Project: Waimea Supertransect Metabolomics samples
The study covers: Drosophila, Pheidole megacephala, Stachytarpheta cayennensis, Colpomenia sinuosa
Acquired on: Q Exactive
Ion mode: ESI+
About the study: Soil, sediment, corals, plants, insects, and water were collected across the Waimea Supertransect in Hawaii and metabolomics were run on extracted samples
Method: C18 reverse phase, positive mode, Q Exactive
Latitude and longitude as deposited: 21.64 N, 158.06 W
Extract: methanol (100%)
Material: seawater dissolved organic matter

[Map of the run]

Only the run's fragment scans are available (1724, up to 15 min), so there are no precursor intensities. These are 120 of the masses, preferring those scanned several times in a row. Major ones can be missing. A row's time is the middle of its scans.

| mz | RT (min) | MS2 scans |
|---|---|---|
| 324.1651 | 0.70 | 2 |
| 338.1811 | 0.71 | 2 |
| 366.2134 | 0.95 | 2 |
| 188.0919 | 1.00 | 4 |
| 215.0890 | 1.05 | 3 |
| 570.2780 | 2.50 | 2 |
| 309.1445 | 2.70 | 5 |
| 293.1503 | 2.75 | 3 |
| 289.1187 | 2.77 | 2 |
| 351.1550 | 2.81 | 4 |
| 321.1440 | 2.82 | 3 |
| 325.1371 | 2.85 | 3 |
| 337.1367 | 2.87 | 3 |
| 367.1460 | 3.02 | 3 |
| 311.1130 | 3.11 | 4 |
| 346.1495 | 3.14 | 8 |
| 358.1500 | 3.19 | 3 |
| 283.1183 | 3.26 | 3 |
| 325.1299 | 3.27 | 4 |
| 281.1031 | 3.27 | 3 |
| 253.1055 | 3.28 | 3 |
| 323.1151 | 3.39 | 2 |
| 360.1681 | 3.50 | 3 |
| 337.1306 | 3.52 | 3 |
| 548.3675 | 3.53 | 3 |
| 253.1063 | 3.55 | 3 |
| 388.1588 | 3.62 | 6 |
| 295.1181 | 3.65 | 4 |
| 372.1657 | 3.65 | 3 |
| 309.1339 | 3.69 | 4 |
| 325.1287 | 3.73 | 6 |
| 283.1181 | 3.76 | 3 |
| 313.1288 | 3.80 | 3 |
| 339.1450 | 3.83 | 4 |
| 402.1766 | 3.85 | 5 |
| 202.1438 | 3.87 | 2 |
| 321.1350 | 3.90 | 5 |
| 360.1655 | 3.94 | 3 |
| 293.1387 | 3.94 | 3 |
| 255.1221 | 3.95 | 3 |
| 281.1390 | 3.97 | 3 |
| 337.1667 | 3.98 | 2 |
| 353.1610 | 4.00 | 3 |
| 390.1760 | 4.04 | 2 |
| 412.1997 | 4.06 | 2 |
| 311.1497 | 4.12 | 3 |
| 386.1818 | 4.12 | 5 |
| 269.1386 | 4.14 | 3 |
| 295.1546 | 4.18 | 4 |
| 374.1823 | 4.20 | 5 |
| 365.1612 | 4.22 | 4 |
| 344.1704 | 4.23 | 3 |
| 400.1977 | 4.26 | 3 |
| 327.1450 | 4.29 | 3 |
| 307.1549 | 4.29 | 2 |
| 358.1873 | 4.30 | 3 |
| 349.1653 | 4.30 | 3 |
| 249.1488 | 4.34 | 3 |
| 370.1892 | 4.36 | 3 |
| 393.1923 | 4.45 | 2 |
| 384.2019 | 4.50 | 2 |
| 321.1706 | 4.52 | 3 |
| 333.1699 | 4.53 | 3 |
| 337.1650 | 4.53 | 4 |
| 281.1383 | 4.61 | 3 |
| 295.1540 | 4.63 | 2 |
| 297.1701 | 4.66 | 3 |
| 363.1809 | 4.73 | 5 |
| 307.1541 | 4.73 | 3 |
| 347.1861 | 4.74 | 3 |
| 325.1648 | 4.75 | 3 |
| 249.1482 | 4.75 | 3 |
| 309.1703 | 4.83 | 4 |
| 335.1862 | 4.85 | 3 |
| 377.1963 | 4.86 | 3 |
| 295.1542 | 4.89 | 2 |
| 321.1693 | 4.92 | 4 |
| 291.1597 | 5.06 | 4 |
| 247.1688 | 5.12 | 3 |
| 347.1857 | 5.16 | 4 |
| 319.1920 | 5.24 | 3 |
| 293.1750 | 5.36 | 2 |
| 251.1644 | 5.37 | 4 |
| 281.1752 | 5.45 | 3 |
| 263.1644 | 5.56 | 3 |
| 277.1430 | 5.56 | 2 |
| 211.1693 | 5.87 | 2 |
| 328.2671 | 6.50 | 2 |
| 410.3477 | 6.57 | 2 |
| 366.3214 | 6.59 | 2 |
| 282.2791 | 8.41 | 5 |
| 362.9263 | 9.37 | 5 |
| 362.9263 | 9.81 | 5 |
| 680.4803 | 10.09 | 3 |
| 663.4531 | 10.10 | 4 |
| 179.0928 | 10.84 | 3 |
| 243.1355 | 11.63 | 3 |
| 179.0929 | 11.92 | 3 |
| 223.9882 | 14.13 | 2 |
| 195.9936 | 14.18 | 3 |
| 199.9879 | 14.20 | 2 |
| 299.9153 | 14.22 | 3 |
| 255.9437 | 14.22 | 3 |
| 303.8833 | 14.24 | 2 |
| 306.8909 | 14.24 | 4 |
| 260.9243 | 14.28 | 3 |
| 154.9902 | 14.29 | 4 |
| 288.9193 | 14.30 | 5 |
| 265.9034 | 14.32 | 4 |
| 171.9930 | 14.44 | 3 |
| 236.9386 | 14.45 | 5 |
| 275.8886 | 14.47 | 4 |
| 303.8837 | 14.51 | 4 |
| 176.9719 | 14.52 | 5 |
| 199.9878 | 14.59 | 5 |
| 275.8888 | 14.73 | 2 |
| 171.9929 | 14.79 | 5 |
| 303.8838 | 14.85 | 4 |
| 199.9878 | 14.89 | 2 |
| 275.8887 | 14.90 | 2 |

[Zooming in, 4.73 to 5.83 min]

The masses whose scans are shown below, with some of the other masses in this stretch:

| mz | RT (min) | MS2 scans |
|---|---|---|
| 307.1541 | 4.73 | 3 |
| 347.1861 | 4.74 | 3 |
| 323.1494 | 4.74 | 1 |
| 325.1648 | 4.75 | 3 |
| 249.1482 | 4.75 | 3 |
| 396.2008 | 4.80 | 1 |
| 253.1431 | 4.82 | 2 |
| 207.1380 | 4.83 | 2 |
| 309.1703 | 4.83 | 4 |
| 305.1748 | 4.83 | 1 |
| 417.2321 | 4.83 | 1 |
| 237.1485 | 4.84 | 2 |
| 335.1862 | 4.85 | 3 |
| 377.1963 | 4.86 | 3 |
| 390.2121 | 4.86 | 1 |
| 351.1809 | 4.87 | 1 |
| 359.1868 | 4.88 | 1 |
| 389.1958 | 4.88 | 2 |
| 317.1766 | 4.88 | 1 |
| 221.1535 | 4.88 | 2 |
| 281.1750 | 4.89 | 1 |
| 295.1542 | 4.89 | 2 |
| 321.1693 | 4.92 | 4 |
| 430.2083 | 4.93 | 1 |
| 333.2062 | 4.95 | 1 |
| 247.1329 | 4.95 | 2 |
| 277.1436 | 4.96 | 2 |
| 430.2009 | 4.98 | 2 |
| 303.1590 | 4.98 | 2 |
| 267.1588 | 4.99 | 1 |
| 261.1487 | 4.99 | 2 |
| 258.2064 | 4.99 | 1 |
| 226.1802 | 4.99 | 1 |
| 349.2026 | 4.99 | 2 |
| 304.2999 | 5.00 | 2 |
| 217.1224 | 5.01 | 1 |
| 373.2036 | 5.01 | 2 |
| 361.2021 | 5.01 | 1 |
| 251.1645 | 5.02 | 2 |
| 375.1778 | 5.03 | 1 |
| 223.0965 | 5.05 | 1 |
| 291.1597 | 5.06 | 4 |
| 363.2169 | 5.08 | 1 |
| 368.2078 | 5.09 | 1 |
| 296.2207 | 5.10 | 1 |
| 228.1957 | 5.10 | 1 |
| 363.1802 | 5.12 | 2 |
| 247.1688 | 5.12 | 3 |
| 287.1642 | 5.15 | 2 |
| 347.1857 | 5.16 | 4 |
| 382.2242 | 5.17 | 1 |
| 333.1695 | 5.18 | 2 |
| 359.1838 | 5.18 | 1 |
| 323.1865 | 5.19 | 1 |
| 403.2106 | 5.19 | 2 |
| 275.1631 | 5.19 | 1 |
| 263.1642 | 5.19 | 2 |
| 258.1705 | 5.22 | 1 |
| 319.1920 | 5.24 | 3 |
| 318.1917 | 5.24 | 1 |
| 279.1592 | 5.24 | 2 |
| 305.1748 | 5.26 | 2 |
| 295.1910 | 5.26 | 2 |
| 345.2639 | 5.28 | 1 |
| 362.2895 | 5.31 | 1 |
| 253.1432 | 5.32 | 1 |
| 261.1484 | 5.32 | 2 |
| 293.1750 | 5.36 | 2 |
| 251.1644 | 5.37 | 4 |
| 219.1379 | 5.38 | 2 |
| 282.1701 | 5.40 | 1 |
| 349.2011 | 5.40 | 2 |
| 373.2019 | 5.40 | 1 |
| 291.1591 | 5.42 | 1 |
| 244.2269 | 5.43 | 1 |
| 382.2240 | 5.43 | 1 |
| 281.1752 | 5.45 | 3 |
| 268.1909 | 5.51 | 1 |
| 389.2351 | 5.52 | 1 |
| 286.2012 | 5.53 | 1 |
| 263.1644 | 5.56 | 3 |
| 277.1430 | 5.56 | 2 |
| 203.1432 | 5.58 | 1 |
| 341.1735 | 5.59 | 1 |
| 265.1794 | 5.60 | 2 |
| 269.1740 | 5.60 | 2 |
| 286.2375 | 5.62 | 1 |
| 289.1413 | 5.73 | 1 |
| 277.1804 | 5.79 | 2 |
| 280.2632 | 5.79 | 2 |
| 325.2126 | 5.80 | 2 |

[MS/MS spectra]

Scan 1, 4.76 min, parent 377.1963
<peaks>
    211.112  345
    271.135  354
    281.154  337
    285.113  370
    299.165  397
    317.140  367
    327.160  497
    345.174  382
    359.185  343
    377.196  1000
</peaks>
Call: C21H29O6+; most likely C21H28O6 as [M+H]+. No structure assigned. (p = 0.81). Class: Prenol lipids. This scan alone may not settle the call.
Annotated peaks: 211.112 C15H15O+ (loss of C6H14O5); 271.135 C17H19O3+ (loss of C4H10O3); 281.154 C19H21O2+; 299.165 C19H23O3+ (loss of C2H6O3); 317.140 C18H21O5+ (loss of C3H8O); 327.160 C20H23O4+; 359.185 C21H27O5+ (loss of H2O); 377.196 C21H29O6+ (precursor)

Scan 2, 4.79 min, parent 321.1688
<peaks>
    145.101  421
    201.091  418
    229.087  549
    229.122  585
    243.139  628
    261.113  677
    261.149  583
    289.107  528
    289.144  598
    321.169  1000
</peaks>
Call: Ion formula C18H25O5+; adduct and structure open. (p = 0.99).
Annotated peaks: 145.101 C11H13+ (loss of C7H12O5); 201.091 C13H13O2+ (loss of C5H12O3); 229.122 C15H17O2+ (loss of C3H8O3); 243.139 C16H19O2+ (loss of C2H6O3); 261.113 C15H17O4+ (loss of C3H8O); 261.149 C16H21O3+ (loss of C2H4O2); 289.144 C17H21O4+ (loss of CH4O); 321.169 C18H25O5+ (precursor)

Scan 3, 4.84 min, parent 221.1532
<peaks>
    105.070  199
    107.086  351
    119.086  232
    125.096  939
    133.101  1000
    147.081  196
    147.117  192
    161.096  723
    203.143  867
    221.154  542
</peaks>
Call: Ion formula C14H21O2+; adduct and structure open. (p = 1.00).
Annotated peaks: 105.070 C8H9+ (loss of C6H12O2); 107.086 C8H11+ (loss of C6H10O2); 119.086 C9H11+ (loss of C5H10O2); 125.096 C8H13O+ (loss of C6H8O); 133.101 C10H13+ (loss of C4H8O2); 147.081 C10H11O+ (loss of C4H10O); 147.117 C11H15+ (loss of C3H6O2); 161.096 C11H13O+ (loss of C3H8O); 203.143 C14H19O+ (loss of H2O); 221.154 C14H21O2+ (precursor)

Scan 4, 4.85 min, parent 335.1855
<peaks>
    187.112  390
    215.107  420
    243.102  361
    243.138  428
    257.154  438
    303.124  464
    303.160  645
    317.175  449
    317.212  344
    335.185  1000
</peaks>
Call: Ion formula C19H27O5+; adduct and structure open. (p = 1.00).
Annotated peaks: 187.112 C13H15O+ (loss of C6H12O4); 215.107 C14H15O2+ (loss of C5H12O3); 243.138 C16H19O2+ (loss of C3H8O3); 257.154 C17H21O2+ (loss of C2H6O3); 303.160 C18H23O4+ (loss of CH4O); 317.175 C19H25O4+ (loss of H2O); 335.185 C19H27O5+ (precursor)

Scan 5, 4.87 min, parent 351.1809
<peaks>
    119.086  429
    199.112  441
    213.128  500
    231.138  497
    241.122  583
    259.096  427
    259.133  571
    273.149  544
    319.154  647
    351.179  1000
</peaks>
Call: C19H27O6+; most likely C19H26O6 as [M+H]+. No structure assigned. (p = 0.85).
Annotated peaks: 119.086 C9H11+; 199.112 C14H15O+ (loss of C5H12O5); 213.128 C15H17O+ (loss of C4H10O5); 231.138 C15H19O2+ (loss of C4H8O4); 241.122 C16H17O2+; 259.133 C16H19O3+ (loss of C3H8O3); 273.149 C17H21O3+ (loss of C2H6O3); 319.154 C18H23O5+ (loss of CH4O); 351.179 C19H27O6+ (precursor)

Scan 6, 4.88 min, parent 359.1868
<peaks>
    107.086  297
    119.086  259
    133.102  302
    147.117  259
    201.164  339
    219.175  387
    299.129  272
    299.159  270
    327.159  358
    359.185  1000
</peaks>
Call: Elutes with scan 1, and together they fit one molecule, C21H28O6, as [M+H]+ there and [M+H-H2O]+ here. The ion is then C21H27O5+.
Annotated peaks: 107.086 C8H11+; 119.086 C9H11+; 133.102 C10H13+; 147.117 C11H15+; 201.164 C15H21+ (loss of C6H6O5); 219.175 C15H23O+ (loss of C6H4O4); 299.129 C18H19O4+ (loss of C3H8O); 327.159 C20H23O4+ (loss of CH4O); 359.185 C21H27O5+ (precursor)

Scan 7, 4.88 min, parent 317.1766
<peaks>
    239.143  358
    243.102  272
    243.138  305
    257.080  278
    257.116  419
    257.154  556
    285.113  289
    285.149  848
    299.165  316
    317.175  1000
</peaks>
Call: Ion formula C19H25O4+; adduct and structure open. (p = 1.00).
Annotated peaks: 239.143 C17H19O+ (loss of C2H6O3); 243.102 C15H15O3+ (loss of C4H10O); 243.138 C16H19O2+ (loss of C3H6O2); 257.154 C17H21O2+ (loss of C2H4O2); 285.149 C18H21O3+ (loss of CH4O); 299.165 C19H23O3+ (loss of H2O); 317.175 C19H25O4+ (precursor)

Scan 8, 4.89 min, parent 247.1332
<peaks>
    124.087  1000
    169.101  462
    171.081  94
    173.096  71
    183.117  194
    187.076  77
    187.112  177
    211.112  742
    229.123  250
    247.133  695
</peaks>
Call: Ion formula C15H19O3+; adduct and structure open. (p = 1.00).
Annotated peaks: 169.101 C13H13+ (loss of C2H6O3); 171.081 C12H11O+ (loss of C3H8O2); 173.096 C12H13O+ (loss of C3H6O2); 183.117 C14H15+ (loss of CH2O2 + H2O); 187.076 C12H11O2+ (loss of C3H8O); 187.112 C13H15O+ (loss of C2H4O2); 211.112 C15H15O+ (loss of 2 H2O); 229.123 C15H17O2+ (loss of H2O); 247.133 C15H19O3+ (precursor)

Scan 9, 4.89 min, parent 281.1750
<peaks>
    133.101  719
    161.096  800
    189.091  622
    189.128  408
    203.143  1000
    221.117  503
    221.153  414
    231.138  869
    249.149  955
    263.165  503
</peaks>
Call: Ion formula C16H25O4+; adduct and structure open. (p = 1.00).
Annotated peaks: 133.101 C10H13+ (loss of C6H12O4); 161.096 C11H13O+ (loss of C5H12O3); 189.128 C13H17O+ (loss of C3H8O3); 203.143 C14H19O+ (loss of C2H6O3); 221.117 C13H17O3+ (loss of C3H8O); 221.153 C14H21O2+ (loss of C2H4O2); 231.138 C15H19O2+; 249.149 C15H21O3+ (loss of CH4O); 263.165 C16H23O3+ (loss of H2O)

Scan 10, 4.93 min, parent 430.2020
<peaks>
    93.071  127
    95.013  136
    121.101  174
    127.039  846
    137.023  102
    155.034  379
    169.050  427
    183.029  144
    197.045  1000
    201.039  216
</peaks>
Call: By mass alone: 121.101 C9H13+, 95.013 C5H3O2+, 93.071 C7H9+.

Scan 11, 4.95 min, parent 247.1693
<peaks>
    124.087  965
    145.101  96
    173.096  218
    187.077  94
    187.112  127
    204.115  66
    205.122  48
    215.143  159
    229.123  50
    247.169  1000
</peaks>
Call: Ion formula C16H23O2+; adduct and structure open.

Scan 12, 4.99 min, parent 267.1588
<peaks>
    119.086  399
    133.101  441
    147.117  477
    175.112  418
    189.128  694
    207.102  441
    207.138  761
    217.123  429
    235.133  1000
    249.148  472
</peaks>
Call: Ion formula C15H23O4+; adduct and structure open. (p = 1.00).
Annotated peaks: 119.086 C9H11+ (loss of C6H12O4); 133.101 C10H13+ (loss of C5H10O4); 147.117 C11H15+ (loss of C4H8O4); 175.112 C12H15O+ (loss of C3H8O3); 189.128 C13H17O+ (loss of C2H6O3); 207.102 C12H15O3+ (loss of C3H8O); 207.138 C13H19O2+ (loss of C2H4O2); 217.123 C14H17O2+; 235.133 C14H19O3+ (loss of CH4O); 249.148 C15H21O3+ (loss of H2O)

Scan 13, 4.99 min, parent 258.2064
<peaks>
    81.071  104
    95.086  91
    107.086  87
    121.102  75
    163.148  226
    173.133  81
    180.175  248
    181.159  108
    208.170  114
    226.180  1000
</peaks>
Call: C14H28NO3+; most likely C14H27NO3 as [M+H]+. No structure assigned. (p = 0.99). Class: Fatty Acyls.
Ranked candidates for C14H27NO3 [M+H]+: COC(=O)CCCCCCCCCCCC(N)=O (in silico), p=9%; 14-amino-14-oxotetradecanoic acid, NC(=O)CCCCCCCCCCCCC(=O)O (in silico), p=3%; something else, p=88%
Annotated peaks: 81.071 C6H9+ (loss of C8H19NO3); 95.086 C7H11+ (loss of C7H17NO3); 107.086 C8H11+; 121.102 C9H13+; 163.148 C12H19+; 173.133 C13H17+; 180.175 C12H22N+ (loss of C2H6O3); 181.159 C12H21O+ (loss of C2H7NO2); 208.170 C13H22NO+; 226.180 C13H24NO2+ (loss of CH4O)

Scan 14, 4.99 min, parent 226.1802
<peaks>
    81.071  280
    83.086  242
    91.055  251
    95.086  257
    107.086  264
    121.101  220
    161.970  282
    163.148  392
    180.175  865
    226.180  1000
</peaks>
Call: Ion formula C13H24NO2+; adduct and structure open. (p = 1.00).
Ranked candidates: 13-amino-13-oxotridecanoic acid, NC(=O)CCCCCCCCCCCC(=O)O as [M+H-H2O]+ (in silico), p=9%; azacyclotetradecane-2,14-dione, O=C1CCCCCCCCCCCC(=O)N1 as [M+H]+, p=5%; something else, p=86%
Annotated peaks: 81.071 C6H9+ (loss of C7H15NO2); 83.086 C6H11+ (loss of C7H13NO2); 91.055 C7H7+; 95.086 C7H11+ (loss of C6H13NO2); 107.086 C8H11+ (loss of C5H13NO2); 121.101 C9H13+ (loss of C4H11NO2); 163.148 C12H19+ (loss of CH5NO2); 180.175 C12H22N+ (loss of CH2O2); 226.180 C13H24NO2+ (precursor)

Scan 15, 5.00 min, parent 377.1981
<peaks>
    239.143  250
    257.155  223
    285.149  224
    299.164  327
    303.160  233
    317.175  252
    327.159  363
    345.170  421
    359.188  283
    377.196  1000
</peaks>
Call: C21H29O6+; most likely C21H28O6 as [M+H]+. No structure assigned. (p = 0.86). Class: Prenol lipids.
Annotated peaks: 239.143 C17H19O+ (loss of C4H10O5); 257.155 C17H21O2+ (loss of C4H8O4); 285.149 C18H21O3+ (loss of C3H8O3); 299.164 C19H23O3+ (loss of C2H6O3); 303.160 C18H23O4+ (loss of C3H6O2); 317.175 C19H25O4+ (loss of C2H4O2); 327.159 C20H23O4+; 345.170 C20H25O5+ (loss of CH4O); 359.188 C21H27O5+ (loss of H2O); 377.196 C21H29O6+ (precursor)

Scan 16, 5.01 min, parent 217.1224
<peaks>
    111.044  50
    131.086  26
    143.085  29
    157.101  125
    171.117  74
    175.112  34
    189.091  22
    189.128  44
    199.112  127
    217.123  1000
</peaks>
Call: Ion formula C14H17O2+; adduct and structure open. (p = 1.00).
Annotated peaks: 111.044 C6H7O2+ (loss of C8H10); 131.086 C10H11+ (loss of C4H6O2); 143.085 C11H11+ (loss of C3H6O2); 157.101 C12H13+ (loss of C2H4O2); 171.117 C13H15+ (loss of CH2O2); 175.112 C12H15O+ (loss of C2H2O); 189.091 C12H13O2+ (loss of C2H4); 189.128 C13H17O+ (loss of CO); 199.112 C14H15O+ (loss of H2O); 217.123 C14H17O2+ (precursor)

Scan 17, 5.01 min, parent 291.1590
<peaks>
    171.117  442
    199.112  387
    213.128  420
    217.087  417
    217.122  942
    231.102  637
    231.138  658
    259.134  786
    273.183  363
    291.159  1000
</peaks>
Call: Ion formula C17H23O4+; adduct and structure open. (p = 1.00).
Annotated peaks: 171.117 C13H15+ (loss of C4H8O4); 199.112 C14H15O+ (loss of C3H8O3); 213.128 C15H17O+ (loss of C2H6O3); 217.087 C13H13O3+ (loss of C4H10O); 217.122 C14H17O2+ (loss of C3H6O2); 231.102 C14H15O3+ (loss of C3H8O); 231.138 C15H19O2+ (loss of C2H4O2); 259.134 C16H19O3+ (loss of CH4O); 291.159 C17H23O4+ (precursor)

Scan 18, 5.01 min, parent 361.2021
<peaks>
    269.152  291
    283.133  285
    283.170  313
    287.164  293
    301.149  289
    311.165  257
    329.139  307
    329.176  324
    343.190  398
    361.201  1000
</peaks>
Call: Ion formula C21H29O5+; adduct and structure open. (p = 1.00).
Annotated peaks: 283.133 C18H19O3+; 283.170 C19H23O2+ (loss of C2H6O3); 287.164 C18H23O3+ (loss of C3H6O2); 311.165 C20H23O3+; 329.176 C20H25O4+ (loss of CH4O); 343.190 C21H27O4+ (loss of H2O); 361.201 C21H29O5+ (precursor)

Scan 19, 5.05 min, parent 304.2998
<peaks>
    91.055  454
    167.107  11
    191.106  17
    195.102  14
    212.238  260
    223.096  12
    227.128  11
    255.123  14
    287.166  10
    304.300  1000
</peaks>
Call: Ion formula C21H38N+; adduct and structure open. (p = 0.98). Class: Benzene and substituted derivatives. This scan alone may not settle the call.
Annotated peaks: 91.055 C7H7+; 212.238 C14H30N+ (loss of C7H8); 304.300 C21H38N+ (precursor)

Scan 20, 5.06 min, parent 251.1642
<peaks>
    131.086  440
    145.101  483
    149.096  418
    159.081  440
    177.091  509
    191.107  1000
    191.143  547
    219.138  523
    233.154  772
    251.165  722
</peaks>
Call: C15H23O3+; most likely C15H22O3 as [M+H]+. No structure assigned. (p = 0.87).
Annotated peaks: 131.086 C10H11+ (loss of C5H12O3); 145.101 C11H13+ (loss of C4H10O3); 149.096 C10H13O+ (loss of C5H10O2); 177.091 C11H13O2+ (loss of C4H10O); 191.107 C12H15O2+ (loss of C3H8O); 191.143 C13H19O+ (loss of C2H4O2); 219.138 C14H19O2+ (loss of CH4O); 233.154 C15H21O2+ (loss of H2O); 251.165 C15H23O3+ (precursor)

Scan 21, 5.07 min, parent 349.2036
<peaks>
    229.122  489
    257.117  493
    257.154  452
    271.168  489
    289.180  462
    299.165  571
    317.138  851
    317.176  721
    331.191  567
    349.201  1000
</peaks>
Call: Ion formula C20H29O5+; adduct and structure open. (p = 1.00).
Annotated peaks: 229.122 C15H17O2+ (loss of C5H12O3); 257.154 C17H21O2+ (loss of C3H8O3); 289.180 C18H25O3+ (loss of C2H4O2); 299.165 C19H23O3+; 317.176 C19H25O4+ (loss of CH4O); 331.191 C20H27O4+ (loss of H2O); 349.201 C20H29O5+ (precursor)

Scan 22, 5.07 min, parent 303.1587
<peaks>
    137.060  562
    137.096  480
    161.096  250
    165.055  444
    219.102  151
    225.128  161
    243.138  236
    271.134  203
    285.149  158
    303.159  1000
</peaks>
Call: Ion formula C18H23O4+; adduct and structure open. (p = 1.00).
Annotated peaks: 137.060 C8H9O2+ (loss of C10H14O2); 137.096 C9H13O+ (loss of C9H10O3); 161.096 C11H13O+ (loss of C7H10O3); 165.055 C9H9O3+ (loss of C9H14O); 219.102 C13H15O3+ (loss of C5H8O); 225.128 C16H17O+ (loss of C2H6O3); 243.138 C16H19O2+ (loss of C2H4O2); 271.134 C17H19O3+ (loss of CH4O); 285.149 C18H21O3+ (loss of H2O); 303.159 C18H23O4+ (precursor)

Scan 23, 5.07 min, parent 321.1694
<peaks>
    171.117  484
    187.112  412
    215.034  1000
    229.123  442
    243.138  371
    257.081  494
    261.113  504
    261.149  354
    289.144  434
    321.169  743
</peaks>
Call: C18H25O5+; most likely C18H24O5 as [M+H]+. No structure assigned. This scan alone may not settle the call. (p = 0.82).
Annotated peaks: 171.117 C13H15+ (loss of C5H10O5); 187.112 C13H15O+ (loss of C5H10O4); 229.123 C15H17O2+ (loss of C3H8O3); 243.138 C16H19O2+ (loss of C2H6O3); 261.113 C15H17O4+ (loss of C3H8O); 261.149 C16H21O3+ (loss of C2H4O2); 289.144 C17H21O4+ (loss of CH4O); 321.169 C18H25O5+ (precursor)

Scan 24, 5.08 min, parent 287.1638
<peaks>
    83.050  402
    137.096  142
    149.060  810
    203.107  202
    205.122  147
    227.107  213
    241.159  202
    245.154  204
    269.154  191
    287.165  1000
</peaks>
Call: Ion formula C18H23O3+; adduct and structure open. (p = 1.00).
Annotated peaks: 83.050 C5H7O+; 137.096 C9H13O+ (loss of C9H10O2); 149.060 C9H9O2+ (loss of C9H14O); 203.107 C13H15O2+ (loss of C5H8O); 205.122 C13H17O2+ (loss of C5H6O); 227.107 C15H15O2+ (loss of C3H8O); 241.159 C17H21O+ (loss of CH2O2); 245.154 C16H21O2+ (loss of C2H2O); 269.154 C18H21O2+ (loss of H2O); 287.165 C18H23O3+ (precursor)

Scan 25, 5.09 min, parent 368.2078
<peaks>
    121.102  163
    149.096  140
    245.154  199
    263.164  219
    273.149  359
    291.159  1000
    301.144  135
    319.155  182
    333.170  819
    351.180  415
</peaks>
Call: C19H30NO6+; most likely C19H26O6 as [M+NH4]+. No structure assigned. (p = 0.99).
Annotated peaks: 121.102 C9H13+; 149.096 C10H13O+; 245.154 C16H21O2+ (loss of C3H9NO4); 263.164 C16H23O3+ (loss of C3H7NO3); 273.149 C17H21O3+; 291.159 C17H23O4+ (loss of C2H7NO2); 301.144 C18H21O4+; 319.155 C18H23O5+; 333.170 C19H25O5+ (loss of H2O + NH3); 351.180 C19H27O6+ (loss of NH3)

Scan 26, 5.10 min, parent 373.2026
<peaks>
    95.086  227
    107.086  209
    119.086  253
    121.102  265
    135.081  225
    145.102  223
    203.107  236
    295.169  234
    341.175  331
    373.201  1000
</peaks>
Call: Tentative composition C22H29O5+. (p = 0.83).
Annotated peaks: 95.086 C7H11+; 107.086 C8H11+; 119.086 C9H11+; 121.102 C9H13+; 135.081 C9H11O+; 145.102 C11H13+; 203.107 C13H15O2+ (loss of C9H14O3); 295.169 C20H23O2+ (loss of C2H6O3); 341.175 C21H25O4+ (loss of CH4O); 373.201 C22H29O5+ (precursor)

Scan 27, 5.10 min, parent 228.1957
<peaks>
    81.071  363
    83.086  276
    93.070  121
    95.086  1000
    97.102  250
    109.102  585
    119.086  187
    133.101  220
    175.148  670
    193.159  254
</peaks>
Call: Ion formula C13H26NO2+; adduct and structure open. (p = 1.00). Class: Fatty Acyls.
Annotated peaks: 81.071 C6H9+ (loss of C7H17NO2); 83.086 C6H11+ (loss of C7H15NO2); 93.070 C7H9+; 95.086 C7H11+ (loss of C6H15NO2); 97.102 C7H13+ (loss of C6H13NO2); 109.102 C8H13+ (loss of C5H13NO2); 119.086 C9H11+; 133.101 C10H13+; 175.148 C13H19+ (loss of 2 H2O + NH3); 193.159 C13H21O+ (loss of H2O + NH3)

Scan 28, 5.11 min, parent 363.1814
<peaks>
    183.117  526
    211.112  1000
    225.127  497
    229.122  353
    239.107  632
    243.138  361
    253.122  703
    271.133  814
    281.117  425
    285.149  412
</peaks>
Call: C20H27O6+; most likely C20H26O6 as [M+H]+. No structure assigned. (p = 0.82).
Annotated peaks: 183.117 C14H15+ (loss of C6H12O6); 211.112 C15H15O+ (loss of C5H12O5); 225.127 C16H17O+ (loss of C4H10O5); 229.122 C15H17O2+ (loss of C5H10O4); 243.138 C16H19O2+ (loss of C4H8O4); 253.122 C17H17O2+; 271.133 C17H19O3+ (loss of C3H8O3); 281.117 C18H17O3+; 285.149 C18H21O3+ (loss of C2H6O3)

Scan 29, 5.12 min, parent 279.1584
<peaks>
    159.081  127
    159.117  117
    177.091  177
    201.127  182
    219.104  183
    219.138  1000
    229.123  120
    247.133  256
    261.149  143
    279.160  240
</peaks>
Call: Ion formula C16H23O4+; adduct and structure open. (p = 1.00).
Annotated peaks: 159.081 C11H11O+ (loss of C5H12O3); 159.117 C12H15+ (loss of C4H8O4); 177.091 C11H13O2+ (loss of C5H10O2); 201.127 C14H17O+ (loss of C2H6O3); 219.138 C14H19O2+ (loss of C2H4O2); 229.123 C15H17O2+; 247.133 C15H19O3+ (loss of CH4O); 261.149 C16H21O3+ (loss of H2O); 279.160 C16H23O4+ (precursor)

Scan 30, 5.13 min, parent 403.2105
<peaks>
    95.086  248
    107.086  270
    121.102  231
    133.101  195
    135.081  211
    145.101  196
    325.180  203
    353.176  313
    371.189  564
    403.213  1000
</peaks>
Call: Ion formula C23H31O6+; adduct and structure open. (p = 1.00).
Annotated peaks: 95.086 C7H11+; 107.086 C8H11+; 121.102 C9H13+; 133.101 C10H13+; 135.081 C9H11O+; 145.101 C11H13+; 325.180 C21H25O3+ (loss of C2H6O3); 353.176 C22H25O4+; 371.189 C22H27O5+ (loss of CH4O); 403.213 C23H31O6+ (precursor)

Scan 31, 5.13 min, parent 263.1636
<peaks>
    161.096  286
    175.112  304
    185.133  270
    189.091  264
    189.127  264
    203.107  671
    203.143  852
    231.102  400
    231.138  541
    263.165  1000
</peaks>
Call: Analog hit: Damsin | C=C1C(=O)OC2C1CCC(C)C1CCC(=O)C12C | [M+H]+ | delta +14.0157 | +CH2. So [M+H]+ of C16H22O3. The link is tentative.
Annotated peaks: 161.096 C11H13O+ (loss of C5H10O2); 175.112 C12H15O+ (loss of C4H8O2); 185.133 C14H17+ (loss of C2H6O3); 189.091 C12H13O2+ (loss of C4H10O); 189.127 C13H17O+ (loss of C3H6O2); 203.107 C13H15O2+ (loss of C3H8O); 203.143 C14H19O+ (loss of C2H4O2); 231.138 C15H19O2+ (loss of CH4O); 263.165 C16H23O3+ (precursor)

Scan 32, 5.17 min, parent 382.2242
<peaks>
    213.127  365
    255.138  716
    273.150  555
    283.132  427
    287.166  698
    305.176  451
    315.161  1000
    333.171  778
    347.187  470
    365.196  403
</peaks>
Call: C20H32NO6+; most likely C20H28O6 as [M+NH4]+. No structure assigned. This scan alone may not settle the call. (p = 0.86).
Annotated peaks: 255.138 C17H19O2+; 273.150 C17H21O3+; 287.166 C18H23O3+; 305.176 C18H25O4+ (loss of C2H7NO2); 315.161 C19H23O4+; 333.171 C19H25O5+; 347.187 C20H27O5+ (loss of H2O + NH3); 365.196 C20H29O6+ (loss of NH3)

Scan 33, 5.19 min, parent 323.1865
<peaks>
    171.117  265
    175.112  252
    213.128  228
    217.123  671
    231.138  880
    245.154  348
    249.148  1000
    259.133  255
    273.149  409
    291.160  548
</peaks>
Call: Ion formula C18H27O5+; adduct and structure open. (p = 1.00).
Annotated peaks: 171.117 C13H15+ (loss of C5H12O5); 175.112 C12H15O+ (loss of C6H12O4); 213.128 C15H17O+; 217.123 C14H17O2+ (loss of C4H10O3); 231.138 C15H19O2+ (loss of C3H8O3); 245.154 C16H21O2+ (loss of C2H6O3); 249.148 C15H21O3+ (loss of C3H6O2); 259.133 C16H19O3+; 273.149 C17H21O3+; 291.160 C17H23O4+ (loss of CH4O)

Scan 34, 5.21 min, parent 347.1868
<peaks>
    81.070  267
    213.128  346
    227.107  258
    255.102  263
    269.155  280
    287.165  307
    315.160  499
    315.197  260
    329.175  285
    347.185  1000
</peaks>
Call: Appears at about the same time as scan 32, and the two masses fit one molecule, C20H28O6, as [M+NH4]+ there and [M+H-H2O]+ here. The ion is then C20H27O5+.
Annotated peaks: 81.070 C6H9+; 213.128 C15H17O+ (loss of C5H10O4); 227.107 C15H15O2+ (loss of C5H12O3); 269.155 C18H21O2+ (loss of C2H6O3); 287.165 C18H23O3+ (loss of C2H4O2); 315.160 C19H23O4+ (loss of CH4O); 329.175 C20H25O4+ (loss of H2O); 347.185 C20H27O5+ (precursor)

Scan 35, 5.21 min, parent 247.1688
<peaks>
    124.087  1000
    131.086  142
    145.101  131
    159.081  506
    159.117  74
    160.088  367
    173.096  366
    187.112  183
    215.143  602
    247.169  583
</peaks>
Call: Ion formula C16H23O2+; adduct and structure open. (p = 0.99).
Annotated peaks: 131.086 C10H11+ (loss of C6H12O2); 145.101 C11H13+ (loss of C5H10O2); 159.081 C11H11O+ (loss of C5H12O); 159.117 C12H15+ (loss of C4H8O2); 160.088 C11H12O+•; 173.096 C12H13O+ (loss of C4H10O); 187.112 C13H15O+ (loss of C3H8O); 215.143 C15H19O+ (loss of CH4O); 247.169 C16H23O2+ (precursor)

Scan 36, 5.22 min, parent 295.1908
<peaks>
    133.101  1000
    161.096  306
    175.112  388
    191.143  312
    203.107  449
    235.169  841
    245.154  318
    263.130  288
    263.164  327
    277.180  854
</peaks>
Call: Ion formula C17H27O4+; adduct and structure open. (p = 1.00).
Annotated peaks: 133.101 C10H13+ (loss of C7H14O4); 161.096 C11H13O+ (loss of C6H14O3); 175.112 C12H15O+ (loss of C5H12O3); 191.143 C13H19O+ (loss of C4H8O3); 235.169 C15H23O2+ (loss of C2H4O2); 245.154 C16H21O2+; 263.164 C16H23O3+ (loss of CH4O); 277.180 C17H25O3+ (loss of H2O)

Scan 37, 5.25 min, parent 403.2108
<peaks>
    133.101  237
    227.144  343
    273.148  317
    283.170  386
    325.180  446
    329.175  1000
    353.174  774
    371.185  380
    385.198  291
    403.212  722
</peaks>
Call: Ion formula C23H31O6+; adduct and structure open. This scan alone may not settle the call. (p = 0.96).
Annotated peaks: 133.101 C10H13+; 227.144 C16H19O+ (loss of C7H12O5); 273.148 C17H21O3+ (loss of C6H10O3); 283.170 C19H23O2+ (loss of C4H8O4); 325.180 C21H25O3+ (loss of C2H6O3); 329.175 C20H25O4+ (loss of C3H6O2); 353.174 C22H25O4+; 371.185 C22H27O5+ (loss of CH4O); 403.212 C23H31O6+ (precursor)

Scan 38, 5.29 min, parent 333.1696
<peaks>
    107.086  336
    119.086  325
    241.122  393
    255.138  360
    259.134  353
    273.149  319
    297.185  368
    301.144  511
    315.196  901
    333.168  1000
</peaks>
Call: Precursor loses CH4O to 301.144, C2H4O2 to 273.149. By mass alone: 119.086 C9H11+, 107.086 C8H11+.

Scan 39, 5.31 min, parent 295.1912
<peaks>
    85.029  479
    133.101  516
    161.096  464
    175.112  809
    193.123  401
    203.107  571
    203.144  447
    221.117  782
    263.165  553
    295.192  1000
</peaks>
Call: Ion formula C17H27O4+; adduct and structure open. This scan alone may not settle the call. (p = 0.94).
Annotated peaks: 85.029 C4H5O2+; 133.101 C10H13+ (loss of C7H14O4); 161.096 C11H13O+ (loss of C6H14O3); 175.112 C12H15O+ (loss of C5H12O3); 193.123 C12H17O2+ (loss of C5H10O2); 203.144 C14H19O+ (loss of C3H8O3); 221.117 C13H17O3+ (loss of C4H10O); 263.165 C16H23O3+ (loss of CH4O); 295.192 C17H27O4+ (precursor)

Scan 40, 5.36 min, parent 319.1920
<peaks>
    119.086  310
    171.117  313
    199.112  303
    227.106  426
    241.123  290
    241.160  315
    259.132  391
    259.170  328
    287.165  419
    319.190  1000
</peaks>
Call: Ion formula C19H27O4+; adduct and structure open. (p = 1.00).
Annotated peaks: 119.086 C9H11+; 171.117 C13H15+ (loss of C6H12O4); 199.112 C14H15O+ (loss of C5H12O3); 241.123 C16H17O2+; 241.160 C17H21O+ (loss of C2H6O3); 259.170 C17H23O2+ (loss of C2H4O2); 287.165 C18H23O3+ (loss of CH4O); 319.190 C19H27O4+ (precursor)

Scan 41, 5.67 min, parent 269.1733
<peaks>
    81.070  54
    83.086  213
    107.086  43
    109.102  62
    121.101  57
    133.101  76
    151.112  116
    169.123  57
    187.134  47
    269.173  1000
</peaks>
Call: By mass alone: 133.101 C10H13+, 121.101 C9H13+, 109.102 C8H13+, 107.086 C8H11+, 83.086 C6H11+. Ranked ion formulas (unconfirmed): C15H25O4+ 0.48. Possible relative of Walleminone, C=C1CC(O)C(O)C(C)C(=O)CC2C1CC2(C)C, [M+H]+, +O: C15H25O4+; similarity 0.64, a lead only.

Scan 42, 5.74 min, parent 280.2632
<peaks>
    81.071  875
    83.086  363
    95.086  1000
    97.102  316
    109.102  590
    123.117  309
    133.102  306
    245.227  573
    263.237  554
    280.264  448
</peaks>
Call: Likely the lipid FA 18:2 amide (C18H33NO, [M+H]+). (p = 0.78).
Annotated peaks: 81.071 C6H9+ (loss of C12H25NO); 83.086 C6H11+ (loss of C12H23NO); 95.086 C7H11+ (loss of C11H23NO); 97.102 C7H13+ (loss of C11H21NO); 109.102 C8H13+ (loss of C10H21NO); 123.117 C9H15+ (loss of C9H19NO); 133.102 C10H13+; 245.227 C18H29+ (loss of H2O + NH3); 263.237 C18H31O+ (loss of NH3); 280.264 C18H34NO+ (precursor)

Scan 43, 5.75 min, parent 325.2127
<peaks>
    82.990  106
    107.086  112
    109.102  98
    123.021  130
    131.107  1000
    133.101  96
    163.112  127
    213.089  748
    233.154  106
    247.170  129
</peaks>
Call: Ranked ion formulas (unconfirmed): C17H29N2O4+ 0.86; C15H34O5P+ 0.09. The first would be C17H28N2O4 as [M+H]+. If C17H29N2O4+: fragments: 247.170 C16H23O2+, 233.154 C15H21O2+, 213.089 C9H13N2O4+, 163.112 C11H15O+, 133.101 C10H13+, 131.107 C7H15O2+, 109.102 C8H13+, 107.086 C8H11+.

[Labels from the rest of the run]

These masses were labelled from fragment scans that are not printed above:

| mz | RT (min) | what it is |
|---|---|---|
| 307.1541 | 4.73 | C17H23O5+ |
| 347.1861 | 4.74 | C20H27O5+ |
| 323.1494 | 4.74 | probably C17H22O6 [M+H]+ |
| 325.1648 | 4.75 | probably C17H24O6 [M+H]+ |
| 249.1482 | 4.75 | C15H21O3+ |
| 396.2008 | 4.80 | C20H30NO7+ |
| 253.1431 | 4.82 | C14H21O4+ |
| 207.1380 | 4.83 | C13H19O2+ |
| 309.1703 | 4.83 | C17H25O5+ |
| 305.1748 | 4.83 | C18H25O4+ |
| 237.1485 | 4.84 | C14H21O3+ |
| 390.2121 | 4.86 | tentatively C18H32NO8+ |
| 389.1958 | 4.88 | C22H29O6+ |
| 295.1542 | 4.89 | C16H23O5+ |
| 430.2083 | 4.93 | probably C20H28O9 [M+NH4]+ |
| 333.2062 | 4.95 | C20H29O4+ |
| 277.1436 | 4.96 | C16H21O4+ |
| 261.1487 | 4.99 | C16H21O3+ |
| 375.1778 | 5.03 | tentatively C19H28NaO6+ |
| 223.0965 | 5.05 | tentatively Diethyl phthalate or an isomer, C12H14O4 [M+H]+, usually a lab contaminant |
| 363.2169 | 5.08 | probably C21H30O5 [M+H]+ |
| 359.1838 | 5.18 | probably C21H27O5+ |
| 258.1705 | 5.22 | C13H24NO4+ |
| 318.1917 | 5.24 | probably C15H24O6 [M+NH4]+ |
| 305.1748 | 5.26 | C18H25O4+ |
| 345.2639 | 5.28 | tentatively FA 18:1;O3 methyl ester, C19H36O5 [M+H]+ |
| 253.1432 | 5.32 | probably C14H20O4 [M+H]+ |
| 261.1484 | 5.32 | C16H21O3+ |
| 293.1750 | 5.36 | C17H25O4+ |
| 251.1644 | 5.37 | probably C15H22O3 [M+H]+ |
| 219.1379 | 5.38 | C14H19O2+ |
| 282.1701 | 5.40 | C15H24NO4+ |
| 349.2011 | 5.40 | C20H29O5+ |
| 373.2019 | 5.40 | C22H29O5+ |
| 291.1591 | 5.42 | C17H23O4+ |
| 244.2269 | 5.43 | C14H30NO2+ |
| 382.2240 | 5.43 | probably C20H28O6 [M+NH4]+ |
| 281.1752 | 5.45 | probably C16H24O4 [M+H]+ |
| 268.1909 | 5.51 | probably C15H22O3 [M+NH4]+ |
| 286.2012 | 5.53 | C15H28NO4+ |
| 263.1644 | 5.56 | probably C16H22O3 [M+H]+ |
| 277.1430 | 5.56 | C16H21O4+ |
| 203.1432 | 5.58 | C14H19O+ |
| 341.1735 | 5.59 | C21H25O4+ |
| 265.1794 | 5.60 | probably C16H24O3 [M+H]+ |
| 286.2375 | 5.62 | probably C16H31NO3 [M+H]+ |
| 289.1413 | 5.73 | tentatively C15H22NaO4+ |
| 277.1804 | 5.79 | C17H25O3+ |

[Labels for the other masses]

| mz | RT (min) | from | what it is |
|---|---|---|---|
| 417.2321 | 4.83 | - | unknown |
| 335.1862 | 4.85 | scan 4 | C19H27O5+ |
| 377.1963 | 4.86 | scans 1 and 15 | probably C21H28O6 [M+H]+ |
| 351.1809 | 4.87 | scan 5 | probably C19H26O6 [M+H]+ |
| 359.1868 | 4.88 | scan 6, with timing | probably [M+H-H2O]+ of the molecule that gives 377.1963 (C21H28O6) |
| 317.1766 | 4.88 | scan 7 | C19H25O4+ |
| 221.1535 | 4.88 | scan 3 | C14H21O2+ |
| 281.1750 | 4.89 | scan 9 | C16H25O4+ |
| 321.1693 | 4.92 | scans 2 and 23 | probably C18H24O5 [M+H]+ |
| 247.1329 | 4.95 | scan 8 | C15H19O3+ |
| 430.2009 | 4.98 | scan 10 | unknown |
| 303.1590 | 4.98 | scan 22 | C18H23O4+ |
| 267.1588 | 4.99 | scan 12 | C15H23O4+ |
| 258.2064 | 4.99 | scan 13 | probably C14H27NO3 [M+H]+ |
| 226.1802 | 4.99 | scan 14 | C13H24NO2+ |
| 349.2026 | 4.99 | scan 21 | C20H29O5+ |
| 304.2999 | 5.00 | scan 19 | probably C21H38N+ |
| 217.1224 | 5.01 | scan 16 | C14H17O2+ |
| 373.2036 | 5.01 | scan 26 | tentatively C22H29O5+ |
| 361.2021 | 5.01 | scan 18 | C21H29O5+ |
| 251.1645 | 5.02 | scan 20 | probably C15H22O3 [M+H]+ |
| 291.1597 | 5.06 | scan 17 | C17H23O4+ |
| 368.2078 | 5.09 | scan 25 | probably C19H26O6 [M+NH4]+ |
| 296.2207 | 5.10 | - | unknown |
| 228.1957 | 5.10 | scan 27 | C13H26NO2+ |
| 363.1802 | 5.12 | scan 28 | probably C20H26O6 [M+H]+ |
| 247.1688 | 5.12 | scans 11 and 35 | probably C16H23O2+ |
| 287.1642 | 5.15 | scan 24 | C18H23O3+ |
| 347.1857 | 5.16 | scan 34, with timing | probably [M+H-H2O]+ of the molecule that gives 382.2242 (C20H28O6) |
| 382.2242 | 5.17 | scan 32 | probably C20H28O6 [M+NH4]+ |
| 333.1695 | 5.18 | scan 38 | unknown |
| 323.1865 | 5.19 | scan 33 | C18H27O5+ |
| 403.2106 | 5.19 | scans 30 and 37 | C23H31O6+ |
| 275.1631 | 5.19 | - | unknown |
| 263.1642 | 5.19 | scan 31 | probably C16H22O3 [M+H]+ |
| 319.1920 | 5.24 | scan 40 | C19H27O4+ |
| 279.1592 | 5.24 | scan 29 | C16H23O4+ |
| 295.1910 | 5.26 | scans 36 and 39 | C17H27O4+ |
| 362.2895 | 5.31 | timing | probably [M+NH4]+ of the molecule that gives 345.2639 (tentatively FA 18:1;O3 methyl ester) |
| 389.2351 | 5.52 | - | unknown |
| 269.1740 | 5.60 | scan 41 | unknown |
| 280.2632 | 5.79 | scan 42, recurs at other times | likely FA 18:2 amide, C18H33NO [M+H]+ (perhaps background, or a peak's tail) |
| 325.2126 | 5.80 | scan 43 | unknown |

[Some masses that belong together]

- At 4.86 min, 2 masses probably come from one molecule, C21H28O6: 377.1963 [M+H]+ and 359.1868 [M+H-H2O]+.
- At 5.17 min, 2 masses probably come from one molecule, C20H28O6: 382.2242 [M+NH4]+ and 347.1857 [M+H-H2O]+.
- At 5.28 min, 2 masses probably come from one molecule, tentatively FA 18:1;O3 methyl ester (C19H36O5): 345.2639 [M+H]+ and 362.2895 [M+NH4]+.